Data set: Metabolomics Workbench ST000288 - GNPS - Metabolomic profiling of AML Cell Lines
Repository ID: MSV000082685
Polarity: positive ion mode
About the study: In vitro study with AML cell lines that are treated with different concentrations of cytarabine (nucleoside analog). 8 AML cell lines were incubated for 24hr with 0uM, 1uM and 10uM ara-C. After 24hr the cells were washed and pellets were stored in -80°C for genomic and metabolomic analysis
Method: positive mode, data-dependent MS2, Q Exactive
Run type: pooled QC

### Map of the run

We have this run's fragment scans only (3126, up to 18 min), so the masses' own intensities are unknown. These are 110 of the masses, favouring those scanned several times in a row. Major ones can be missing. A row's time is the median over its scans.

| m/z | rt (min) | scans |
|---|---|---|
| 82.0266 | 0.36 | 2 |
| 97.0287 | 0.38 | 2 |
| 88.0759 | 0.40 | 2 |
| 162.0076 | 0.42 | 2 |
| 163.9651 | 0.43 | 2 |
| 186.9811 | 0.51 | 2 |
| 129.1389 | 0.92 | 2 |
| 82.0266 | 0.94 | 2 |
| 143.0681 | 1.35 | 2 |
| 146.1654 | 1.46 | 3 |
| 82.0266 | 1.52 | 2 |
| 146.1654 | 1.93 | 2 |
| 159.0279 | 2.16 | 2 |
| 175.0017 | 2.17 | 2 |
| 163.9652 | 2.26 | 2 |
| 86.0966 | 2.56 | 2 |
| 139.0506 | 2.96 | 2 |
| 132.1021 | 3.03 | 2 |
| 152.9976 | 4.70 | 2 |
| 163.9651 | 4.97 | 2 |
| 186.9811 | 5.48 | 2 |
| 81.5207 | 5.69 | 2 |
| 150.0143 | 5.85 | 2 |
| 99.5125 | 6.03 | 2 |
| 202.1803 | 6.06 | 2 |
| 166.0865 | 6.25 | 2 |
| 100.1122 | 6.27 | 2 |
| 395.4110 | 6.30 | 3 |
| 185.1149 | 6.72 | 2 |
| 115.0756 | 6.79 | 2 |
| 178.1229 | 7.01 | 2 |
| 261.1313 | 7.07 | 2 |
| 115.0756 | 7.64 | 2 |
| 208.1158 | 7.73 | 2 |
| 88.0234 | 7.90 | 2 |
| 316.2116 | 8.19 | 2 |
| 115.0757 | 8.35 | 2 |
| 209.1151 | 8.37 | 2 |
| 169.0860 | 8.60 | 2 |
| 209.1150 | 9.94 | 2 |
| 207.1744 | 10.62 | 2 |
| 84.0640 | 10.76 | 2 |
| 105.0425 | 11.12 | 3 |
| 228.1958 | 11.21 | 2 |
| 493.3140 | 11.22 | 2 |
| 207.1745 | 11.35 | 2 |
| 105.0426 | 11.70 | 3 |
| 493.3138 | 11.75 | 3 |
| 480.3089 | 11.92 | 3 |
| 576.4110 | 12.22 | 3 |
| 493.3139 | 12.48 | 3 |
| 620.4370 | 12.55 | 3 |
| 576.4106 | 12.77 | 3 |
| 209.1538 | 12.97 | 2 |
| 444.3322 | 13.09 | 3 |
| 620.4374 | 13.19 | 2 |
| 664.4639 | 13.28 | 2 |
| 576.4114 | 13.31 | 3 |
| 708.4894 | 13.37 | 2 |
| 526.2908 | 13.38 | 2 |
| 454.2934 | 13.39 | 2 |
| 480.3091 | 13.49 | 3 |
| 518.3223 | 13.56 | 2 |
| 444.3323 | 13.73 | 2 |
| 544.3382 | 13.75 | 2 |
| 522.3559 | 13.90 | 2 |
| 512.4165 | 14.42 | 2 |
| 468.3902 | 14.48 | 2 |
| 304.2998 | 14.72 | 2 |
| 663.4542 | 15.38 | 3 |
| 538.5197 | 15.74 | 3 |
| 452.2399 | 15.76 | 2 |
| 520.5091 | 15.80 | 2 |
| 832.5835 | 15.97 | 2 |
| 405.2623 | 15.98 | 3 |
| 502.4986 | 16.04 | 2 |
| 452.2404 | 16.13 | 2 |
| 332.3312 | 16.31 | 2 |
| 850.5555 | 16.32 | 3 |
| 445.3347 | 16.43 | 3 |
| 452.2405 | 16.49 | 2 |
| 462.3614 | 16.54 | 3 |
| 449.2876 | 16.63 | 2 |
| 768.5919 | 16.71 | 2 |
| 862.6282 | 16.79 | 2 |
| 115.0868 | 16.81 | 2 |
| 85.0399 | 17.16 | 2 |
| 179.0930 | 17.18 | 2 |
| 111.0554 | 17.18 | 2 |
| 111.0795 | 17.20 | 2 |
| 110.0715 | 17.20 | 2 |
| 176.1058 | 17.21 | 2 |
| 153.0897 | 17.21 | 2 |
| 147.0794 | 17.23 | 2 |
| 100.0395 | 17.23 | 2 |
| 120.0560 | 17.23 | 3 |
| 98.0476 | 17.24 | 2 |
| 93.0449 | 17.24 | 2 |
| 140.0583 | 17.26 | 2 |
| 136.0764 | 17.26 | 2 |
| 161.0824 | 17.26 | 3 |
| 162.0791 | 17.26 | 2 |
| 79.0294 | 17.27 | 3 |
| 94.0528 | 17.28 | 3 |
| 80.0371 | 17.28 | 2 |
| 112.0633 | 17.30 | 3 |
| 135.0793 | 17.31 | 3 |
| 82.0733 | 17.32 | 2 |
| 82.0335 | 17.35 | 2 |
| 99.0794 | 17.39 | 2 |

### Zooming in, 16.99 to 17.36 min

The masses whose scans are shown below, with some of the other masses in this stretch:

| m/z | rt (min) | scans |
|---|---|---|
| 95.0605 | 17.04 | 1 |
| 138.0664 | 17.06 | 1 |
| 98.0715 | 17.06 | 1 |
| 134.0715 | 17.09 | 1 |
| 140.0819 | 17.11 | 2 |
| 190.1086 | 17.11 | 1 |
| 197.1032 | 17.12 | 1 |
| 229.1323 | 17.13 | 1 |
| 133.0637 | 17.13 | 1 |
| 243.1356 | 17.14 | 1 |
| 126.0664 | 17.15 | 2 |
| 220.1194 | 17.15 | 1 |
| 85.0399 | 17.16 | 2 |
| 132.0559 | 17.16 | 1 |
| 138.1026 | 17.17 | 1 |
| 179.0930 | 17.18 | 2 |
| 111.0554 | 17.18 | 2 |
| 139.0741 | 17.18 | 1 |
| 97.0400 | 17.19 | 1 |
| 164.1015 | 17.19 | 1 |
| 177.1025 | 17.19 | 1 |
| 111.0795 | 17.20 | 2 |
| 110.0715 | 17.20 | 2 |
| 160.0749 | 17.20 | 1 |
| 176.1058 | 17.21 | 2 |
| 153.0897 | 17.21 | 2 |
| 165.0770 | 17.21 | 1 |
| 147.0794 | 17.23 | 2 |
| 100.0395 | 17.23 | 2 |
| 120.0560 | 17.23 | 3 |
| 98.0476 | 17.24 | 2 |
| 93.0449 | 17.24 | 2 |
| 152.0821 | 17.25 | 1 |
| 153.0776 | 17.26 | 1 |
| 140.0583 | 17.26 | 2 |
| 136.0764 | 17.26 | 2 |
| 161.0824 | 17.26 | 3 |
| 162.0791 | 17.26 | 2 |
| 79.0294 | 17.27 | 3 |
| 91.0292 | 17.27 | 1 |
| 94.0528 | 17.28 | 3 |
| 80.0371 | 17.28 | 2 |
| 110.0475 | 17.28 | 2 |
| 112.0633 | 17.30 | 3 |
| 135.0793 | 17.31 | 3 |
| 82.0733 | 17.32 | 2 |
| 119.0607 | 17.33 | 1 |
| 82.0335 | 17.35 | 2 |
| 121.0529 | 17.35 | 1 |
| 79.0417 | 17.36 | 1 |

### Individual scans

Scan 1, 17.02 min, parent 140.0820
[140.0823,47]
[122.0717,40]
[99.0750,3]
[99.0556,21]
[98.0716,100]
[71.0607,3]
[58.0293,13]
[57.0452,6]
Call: The ion is C6H10N3O+.
Annotated peaks:
140.0823 C6H10N3O+ precursor
122.0717 C6H8N3+ (loss of H2O)
99.0556 C4H7N2O+ (loss of C2H3N)
98.0716 C4H8N3+ (loss of C2H2O)
58.0293 C2H4NO+ (loss of C4H6N2)
57.0452 C2H5N2+ (loss of C4H5NO)

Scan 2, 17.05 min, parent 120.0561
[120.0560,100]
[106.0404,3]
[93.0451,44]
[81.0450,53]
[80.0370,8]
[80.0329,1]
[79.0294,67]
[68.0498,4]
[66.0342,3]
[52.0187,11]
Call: The ion is C6H6N3+.
Annotated peaks:
120.0560 C6H6N3+ precursor
106.0404 C5H4N3+ (loss of CH2)
93.0451 C5H5N2+ (loss of HCN)
81.0450 C4H5N2+ (loss of C2HN)
80.0370 C4H4N2+•
79.0294 C4H3N2+ (loss of C2H3N)
66.0342 C4H4N+ (loss of C2H2N2)
52.0187 C3H2N+ (loss of C3H4N2)

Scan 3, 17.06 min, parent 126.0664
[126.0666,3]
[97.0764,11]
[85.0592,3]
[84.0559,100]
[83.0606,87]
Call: C5H8N3O+; most likely C5H7N3O as [M+H]+. No structure assigned.
Annotated peaks:
126.0666 C5H8N3O+ precursor
84.0559 C3H6N3+ (loss of C2H2O)
83.0606 C4H7N2+ (loss of HNCO)

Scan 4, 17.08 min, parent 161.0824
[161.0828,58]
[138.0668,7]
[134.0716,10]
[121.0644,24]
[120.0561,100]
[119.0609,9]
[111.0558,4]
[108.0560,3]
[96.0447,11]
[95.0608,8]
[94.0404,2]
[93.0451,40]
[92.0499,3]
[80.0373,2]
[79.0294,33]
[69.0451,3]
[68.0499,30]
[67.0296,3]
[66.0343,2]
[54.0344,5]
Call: The ion is C8H9N4+.
Annotated peaks:
161.0828 C8H9N4+ precursor
134.0716 C7H8N3+ (loss of HCN)
121.0644 C6H7N3+•
120.0561 C6H6N3+ (loss of C2H3N)
119.0609 C7H7N2+ (loss of CH2N2)
95.0608 C5H7N2+ (loss of C3H2N2)
93.0451 C5H5N2+ (loss of C3H4N2)
79.0294 C4H3N2+ (loss of C4H6N2)
68.0499 C4H6N+ (loss of C4H3N3)
54.0344 C3H4N+ (loss of C5H5N3)

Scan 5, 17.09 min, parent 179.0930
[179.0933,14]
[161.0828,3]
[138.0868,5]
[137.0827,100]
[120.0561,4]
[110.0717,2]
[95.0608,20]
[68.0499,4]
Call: The ion is C8H11N4O+.
Annotated peaks:
179.0933 C8H11N4O+ precursor
137.0827 C6H9N4+ (loss of C2H2O)
95.0608 C5H7N2+ (loss of C3H4N2O)

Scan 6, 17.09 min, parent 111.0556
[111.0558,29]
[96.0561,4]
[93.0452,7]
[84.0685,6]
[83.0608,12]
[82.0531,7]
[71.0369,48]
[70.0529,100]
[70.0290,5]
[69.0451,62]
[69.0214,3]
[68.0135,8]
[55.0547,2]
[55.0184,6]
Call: The ion is C5H7N2O+.
Annotated peaks:
111.0558 C5H7N2O+ precursor
93.0452 C5H5N2+ (loss of H2O)
83.0608 C4H7N2+ (loss of CO)
70.0290 C3H4NO+ (loss of C2H3N)
69.0451 C3H5N2+ (loss of C2H2O)
68.0135 C3H2NO+ (loss of C2H5N)
55.0184 C3H3O+ (loss of C2H4N2)

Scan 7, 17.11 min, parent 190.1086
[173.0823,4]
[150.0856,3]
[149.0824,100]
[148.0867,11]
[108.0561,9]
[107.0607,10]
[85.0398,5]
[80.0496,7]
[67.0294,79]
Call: The ion is C9H12N5+.
Annotated peaks:
173.0823 C9H9N4+ (loss of NH3)
149.0824 C7H9N4+ (loss of C2H3N)
148.0867 C8H10N3+ (loss of CH2N2)
108.0561 C5H6N3+ (loss of C4H6N2)
107.0607 C6H7N2+ (loss of C3H5N3)
80.0496 C5H6N+ (loss of C4H6N4)
67.0294 C3H3N2+ (loss of C6H9N3)

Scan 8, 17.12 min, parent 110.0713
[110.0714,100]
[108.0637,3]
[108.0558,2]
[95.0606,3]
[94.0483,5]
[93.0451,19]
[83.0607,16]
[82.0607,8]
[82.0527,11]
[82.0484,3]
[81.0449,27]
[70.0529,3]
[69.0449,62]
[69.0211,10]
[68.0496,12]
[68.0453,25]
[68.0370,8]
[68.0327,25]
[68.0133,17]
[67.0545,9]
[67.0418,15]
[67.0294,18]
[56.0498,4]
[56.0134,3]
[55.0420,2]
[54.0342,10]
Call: The ion is C5H8N3+.
Annotated peaks:
110.0714 C5H8N3+ precursor
93.0451 C5H5N2+ (loss of NH3)
83.0607 C4H7N2+ (loss of HCN)
81.0449 C4H5N2+ (loss of CH3N)
69.0449 C3H5N2+ (loss of C2H3N)
68.0496 C4H6N+ (loss of CH2N2)
67.0294 C3H3N2+ (loss of C2H5N)
56.0498 C3H6N+ (loss of C2H2N2)
54.0342 C3H4N+ (loss of C2H4N2)

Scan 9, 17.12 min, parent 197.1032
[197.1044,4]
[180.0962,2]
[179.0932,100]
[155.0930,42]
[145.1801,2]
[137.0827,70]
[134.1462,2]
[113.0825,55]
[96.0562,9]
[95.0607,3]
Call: C8H13N4O2+; most likely C8H12N4O2 as [M+H]+. No structure assigned.
Annotated peaks:
197.1044 C8H13N4O2+ precursor
179.0932 C8H11N4O+ (loss of H2O)
155.0930 C6H11N4O+ (loss of C2H2O)
137.0827 C6H9N4+ (loss of C2H4O2)
113.0825 C4H9N4+ (loss of C4H4O2)
96.0562 C4H6N3+ (loss of C4H7NO2)

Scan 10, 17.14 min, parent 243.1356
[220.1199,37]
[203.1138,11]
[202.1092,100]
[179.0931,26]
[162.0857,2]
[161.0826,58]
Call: The ion is C12H15N6+. Another ion of the same compound would help confirm this.
Annotated peaks:
202.1092 C10H12N5+ (loss of C2H3N)
161.0826 C8H9N4+ (loss of C4H6N2)

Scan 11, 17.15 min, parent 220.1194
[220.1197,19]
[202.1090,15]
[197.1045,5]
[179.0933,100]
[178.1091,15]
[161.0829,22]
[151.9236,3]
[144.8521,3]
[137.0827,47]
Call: Tentative composition C10H14N5O+.
Annotated peaks:
220.1197 C10H14N5O+ precursor
202.1090 C10H12N5+ (loss of H2O)
179.0933 C8H11N4O+ (loss of C2H3N)
178.1091 C8H12N5+ (loss of C2H2O)
161.0829 C8H9N4+ (loss of C2H5NO)
137.0827 C6H9N4+ (loss of C4H5NO)

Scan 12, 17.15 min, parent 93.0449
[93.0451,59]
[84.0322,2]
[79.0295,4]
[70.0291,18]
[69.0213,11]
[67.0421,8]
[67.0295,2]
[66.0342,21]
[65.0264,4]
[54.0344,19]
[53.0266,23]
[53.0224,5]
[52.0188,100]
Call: The ion is C5H5N2+.
Annotated peaks:
93.0451 C5H5N2+ precursor
79.0295 C4H3N2+ (loss of CH2)
66.0342 C4H4N+ (loss of HCN)
54.0344 C3H4N+ (loss of C2HN)
52.0188 C3H2N+ (loss of C2H3N)

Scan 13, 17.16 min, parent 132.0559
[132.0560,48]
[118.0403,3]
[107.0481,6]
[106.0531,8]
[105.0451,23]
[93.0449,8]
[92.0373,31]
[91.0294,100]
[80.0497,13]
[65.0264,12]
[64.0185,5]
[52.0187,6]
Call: The ion is C7H6N3+.
Annotated peaks:
132.0560 C7H6N3+ precursor
105.0451 C6H5N2+ (loss of HCN)
93.0449 C5H5N2+ (loss of C2HN)
92.0373 C5H4N2+•
91.0294 C5H3N2+ (loss of C2H3N)
65.0264 C4H3N+•
64.0185 C4H2N+ (loss of C3H4N2)
52.0187 C3H2N+ (loss of C4H4N2)

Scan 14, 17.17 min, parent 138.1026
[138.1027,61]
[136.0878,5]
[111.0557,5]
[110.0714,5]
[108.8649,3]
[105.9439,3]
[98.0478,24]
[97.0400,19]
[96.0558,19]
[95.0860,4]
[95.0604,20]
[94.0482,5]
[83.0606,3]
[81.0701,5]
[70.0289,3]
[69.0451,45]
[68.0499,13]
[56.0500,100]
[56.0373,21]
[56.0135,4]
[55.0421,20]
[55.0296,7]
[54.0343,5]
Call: The ion is C7H12N3+.
Annotated peaks:
138.1027 C7H12N3+ precursor
110.0714 C5H8N3+ (loss of C2H4)
96.0558 C4H6N3+ (loss of C3H6)
95.0604 C5H7N2+ (loss of C2H5N)
81.0701 C6H9+ (loss of CH3N3)
69.0451 C3H5N2+ (loss of C4H7N)
68.0499 C4H6N+ (loss of C3H6N2)
56.0500 C3H6N+ (loss of C4H6N2)
55.0296 C2H3N2+ (loss of C5H9N)
54.0343 C3H4N+ (loss of C4H8N2)

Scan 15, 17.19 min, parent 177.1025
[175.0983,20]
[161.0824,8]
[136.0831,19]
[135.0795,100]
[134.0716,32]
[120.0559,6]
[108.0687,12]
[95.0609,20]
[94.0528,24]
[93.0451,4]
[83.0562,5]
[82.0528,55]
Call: No confident match or formula.

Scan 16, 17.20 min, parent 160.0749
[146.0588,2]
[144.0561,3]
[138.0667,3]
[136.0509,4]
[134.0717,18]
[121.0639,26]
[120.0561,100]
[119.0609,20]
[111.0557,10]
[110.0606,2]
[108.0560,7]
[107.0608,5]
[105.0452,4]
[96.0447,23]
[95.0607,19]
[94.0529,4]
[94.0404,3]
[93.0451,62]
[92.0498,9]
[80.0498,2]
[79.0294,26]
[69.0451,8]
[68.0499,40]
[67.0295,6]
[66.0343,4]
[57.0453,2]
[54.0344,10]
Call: Unknown.

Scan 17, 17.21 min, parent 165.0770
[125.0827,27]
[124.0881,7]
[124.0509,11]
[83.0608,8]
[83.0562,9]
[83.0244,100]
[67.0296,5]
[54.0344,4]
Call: Tentative composition C7H9N4O+. Another ion of the same compound would help confirm this.
Annotated peaks:
124.0509 C5H6N3O+ (loss of C2H3N)
83.0608 C4H7N2+ (loss of C3H2N2O)
83.0244 C3H3N2O+ (loss of C4H6N2)
67.0296 C3H3N2+ (loss of C4H6N2O)

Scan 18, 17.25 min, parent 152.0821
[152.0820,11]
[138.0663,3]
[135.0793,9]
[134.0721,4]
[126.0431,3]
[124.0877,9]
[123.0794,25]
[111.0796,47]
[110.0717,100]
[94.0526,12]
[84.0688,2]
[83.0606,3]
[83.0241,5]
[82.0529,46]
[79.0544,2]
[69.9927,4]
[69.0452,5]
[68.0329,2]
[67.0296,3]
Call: Tentative composition C7H10N3O+.
Annotated peaks:
152.0820 C7H10N3O+ precursor
124.0877 C6H10N3+ (loss of CO)
123.0794 C6H9N3+•
110.0717 C5H8N3+ (loss of C2H2O)
94.0526 C5H6N2+•
83.0241 C3H3N2O+ (loss of C4H7N)
69.0452 C3H5N2+ (loss of C4H5NO)

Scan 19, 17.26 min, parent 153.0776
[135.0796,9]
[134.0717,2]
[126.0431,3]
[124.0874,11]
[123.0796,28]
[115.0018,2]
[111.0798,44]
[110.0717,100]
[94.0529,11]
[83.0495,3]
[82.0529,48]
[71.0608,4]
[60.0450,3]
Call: The ion is C6H9N4O+.
Annotated peaks:
110.0717 C5H8N3+ (loss of HNCO)
94.0529 C5H6N2+•
71.0608 C3H7N2+ (loss of C3H2N2O)

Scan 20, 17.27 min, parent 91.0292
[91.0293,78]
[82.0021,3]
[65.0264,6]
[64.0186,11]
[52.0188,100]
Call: Tentative composition C5H3N2+. Possibly formed in the source.
Annotated peaks:
91.0293 C5H3N2+ precursor
64.0186 C4H2N+ (loss of HCN)
52.0188 C3H2N+ (loss of C2HN)

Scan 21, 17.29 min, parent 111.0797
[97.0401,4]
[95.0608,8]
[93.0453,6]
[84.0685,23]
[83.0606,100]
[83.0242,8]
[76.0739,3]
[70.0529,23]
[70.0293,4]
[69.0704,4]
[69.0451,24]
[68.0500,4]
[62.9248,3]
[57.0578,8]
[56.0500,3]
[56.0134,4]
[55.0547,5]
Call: Precursor loses HCN to 84.0685.

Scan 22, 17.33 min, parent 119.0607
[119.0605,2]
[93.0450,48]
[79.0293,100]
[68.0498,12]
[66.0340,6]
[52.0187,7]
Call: Tentative composition C7H7N2+.
Annotated peaks:
119.0605 C7H7N2+ precursor
93.0450 C5H5N2+ (loss of C2H2)
79.0293 C4H3N2+ (loss of C3H4)
66.0340 C4H4N+ (loss of C3H3N)
52.0187 C3H2N+ (loss of C4H5N)

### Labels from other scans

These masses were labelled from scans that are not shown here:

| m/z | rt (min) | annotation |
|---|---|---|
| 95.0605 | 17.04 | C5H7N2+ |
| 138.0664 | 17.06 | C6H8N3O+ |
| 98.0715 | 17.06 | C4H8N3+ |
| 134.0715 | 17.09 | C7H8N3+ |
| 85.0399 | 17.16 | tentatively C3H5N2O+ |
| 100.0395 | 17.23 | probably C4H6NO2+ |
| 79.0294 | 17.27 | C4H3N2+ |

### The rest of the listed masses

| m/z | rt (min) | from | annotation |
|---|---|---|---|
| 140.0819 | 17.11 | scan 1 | C6H10N3O+ |
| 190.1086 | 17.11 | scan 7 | C9H12N5+ |
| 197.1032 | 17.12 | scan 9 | probably C8H12N4O2 [M+H]+ |
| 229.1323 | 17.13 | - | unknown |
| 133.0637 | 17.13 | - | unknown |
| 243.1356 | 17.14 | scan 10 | probably C12H15N6+ |
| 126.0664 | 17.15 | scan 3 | probably C5H7N3O [M+H]+ |
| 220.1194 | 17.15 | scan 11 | tentatively C10H14N5O+ |
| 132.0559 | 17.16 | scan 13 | C7H6N3+ |
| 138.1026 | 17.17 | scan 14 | C7H12N3+ |
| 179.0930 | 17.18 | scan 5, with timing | probably [M+H-H2O]+ of the molecule that gives 197.1032 (C8H12N4O2) |
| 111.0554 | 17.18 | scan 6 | C5H7N2O+ |
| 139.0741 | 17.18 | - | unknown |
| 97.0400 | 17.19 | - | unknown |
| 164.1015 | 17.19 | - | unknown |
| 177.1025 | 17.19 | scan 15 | unknown |
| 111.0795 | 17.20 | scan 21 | unknown |
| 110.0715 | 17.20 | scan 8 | C5H8N3+ |
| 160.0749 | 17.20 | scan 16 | unknown |
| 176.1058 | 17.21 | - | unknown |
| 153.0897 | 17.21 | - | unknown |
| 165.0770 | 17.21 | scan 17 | tentatively C7H9N4O+ |
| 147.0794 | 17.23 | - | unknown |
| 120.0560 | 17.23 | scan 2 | C6H6N3+ |
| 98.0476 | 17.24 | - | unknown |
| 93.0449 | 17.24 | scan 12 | C5H5N2+ |
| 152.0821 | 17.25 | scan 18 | tentatively C7H10N3O+ |
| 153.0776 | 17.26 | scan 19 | C6H9N4O+ |
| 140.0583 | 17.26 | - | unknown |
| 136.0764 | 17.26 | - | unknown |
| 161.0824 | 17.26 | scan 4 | C8H9N4+ |
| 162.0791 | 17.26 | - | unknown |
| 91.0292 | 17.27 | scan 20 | tentatively C5H3N2+ |
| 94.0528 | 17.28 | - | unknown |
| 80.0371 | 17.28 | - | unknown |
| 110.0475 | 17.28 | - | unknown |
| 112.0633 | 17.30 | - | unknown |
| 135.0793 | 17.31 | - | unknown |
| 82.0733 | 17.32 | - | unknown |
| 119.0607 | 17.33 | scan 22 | tentatively C7H7N2+ |
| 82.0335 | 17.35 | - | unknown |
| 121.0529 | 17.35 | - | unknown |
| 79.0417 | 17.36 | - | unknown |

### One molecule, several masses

- At 17.12 min, 2 masses probably come from one molecule, C8H12N4O2: 197.1032 [M+H]+ and 179.0930 [M+H-H2O]+.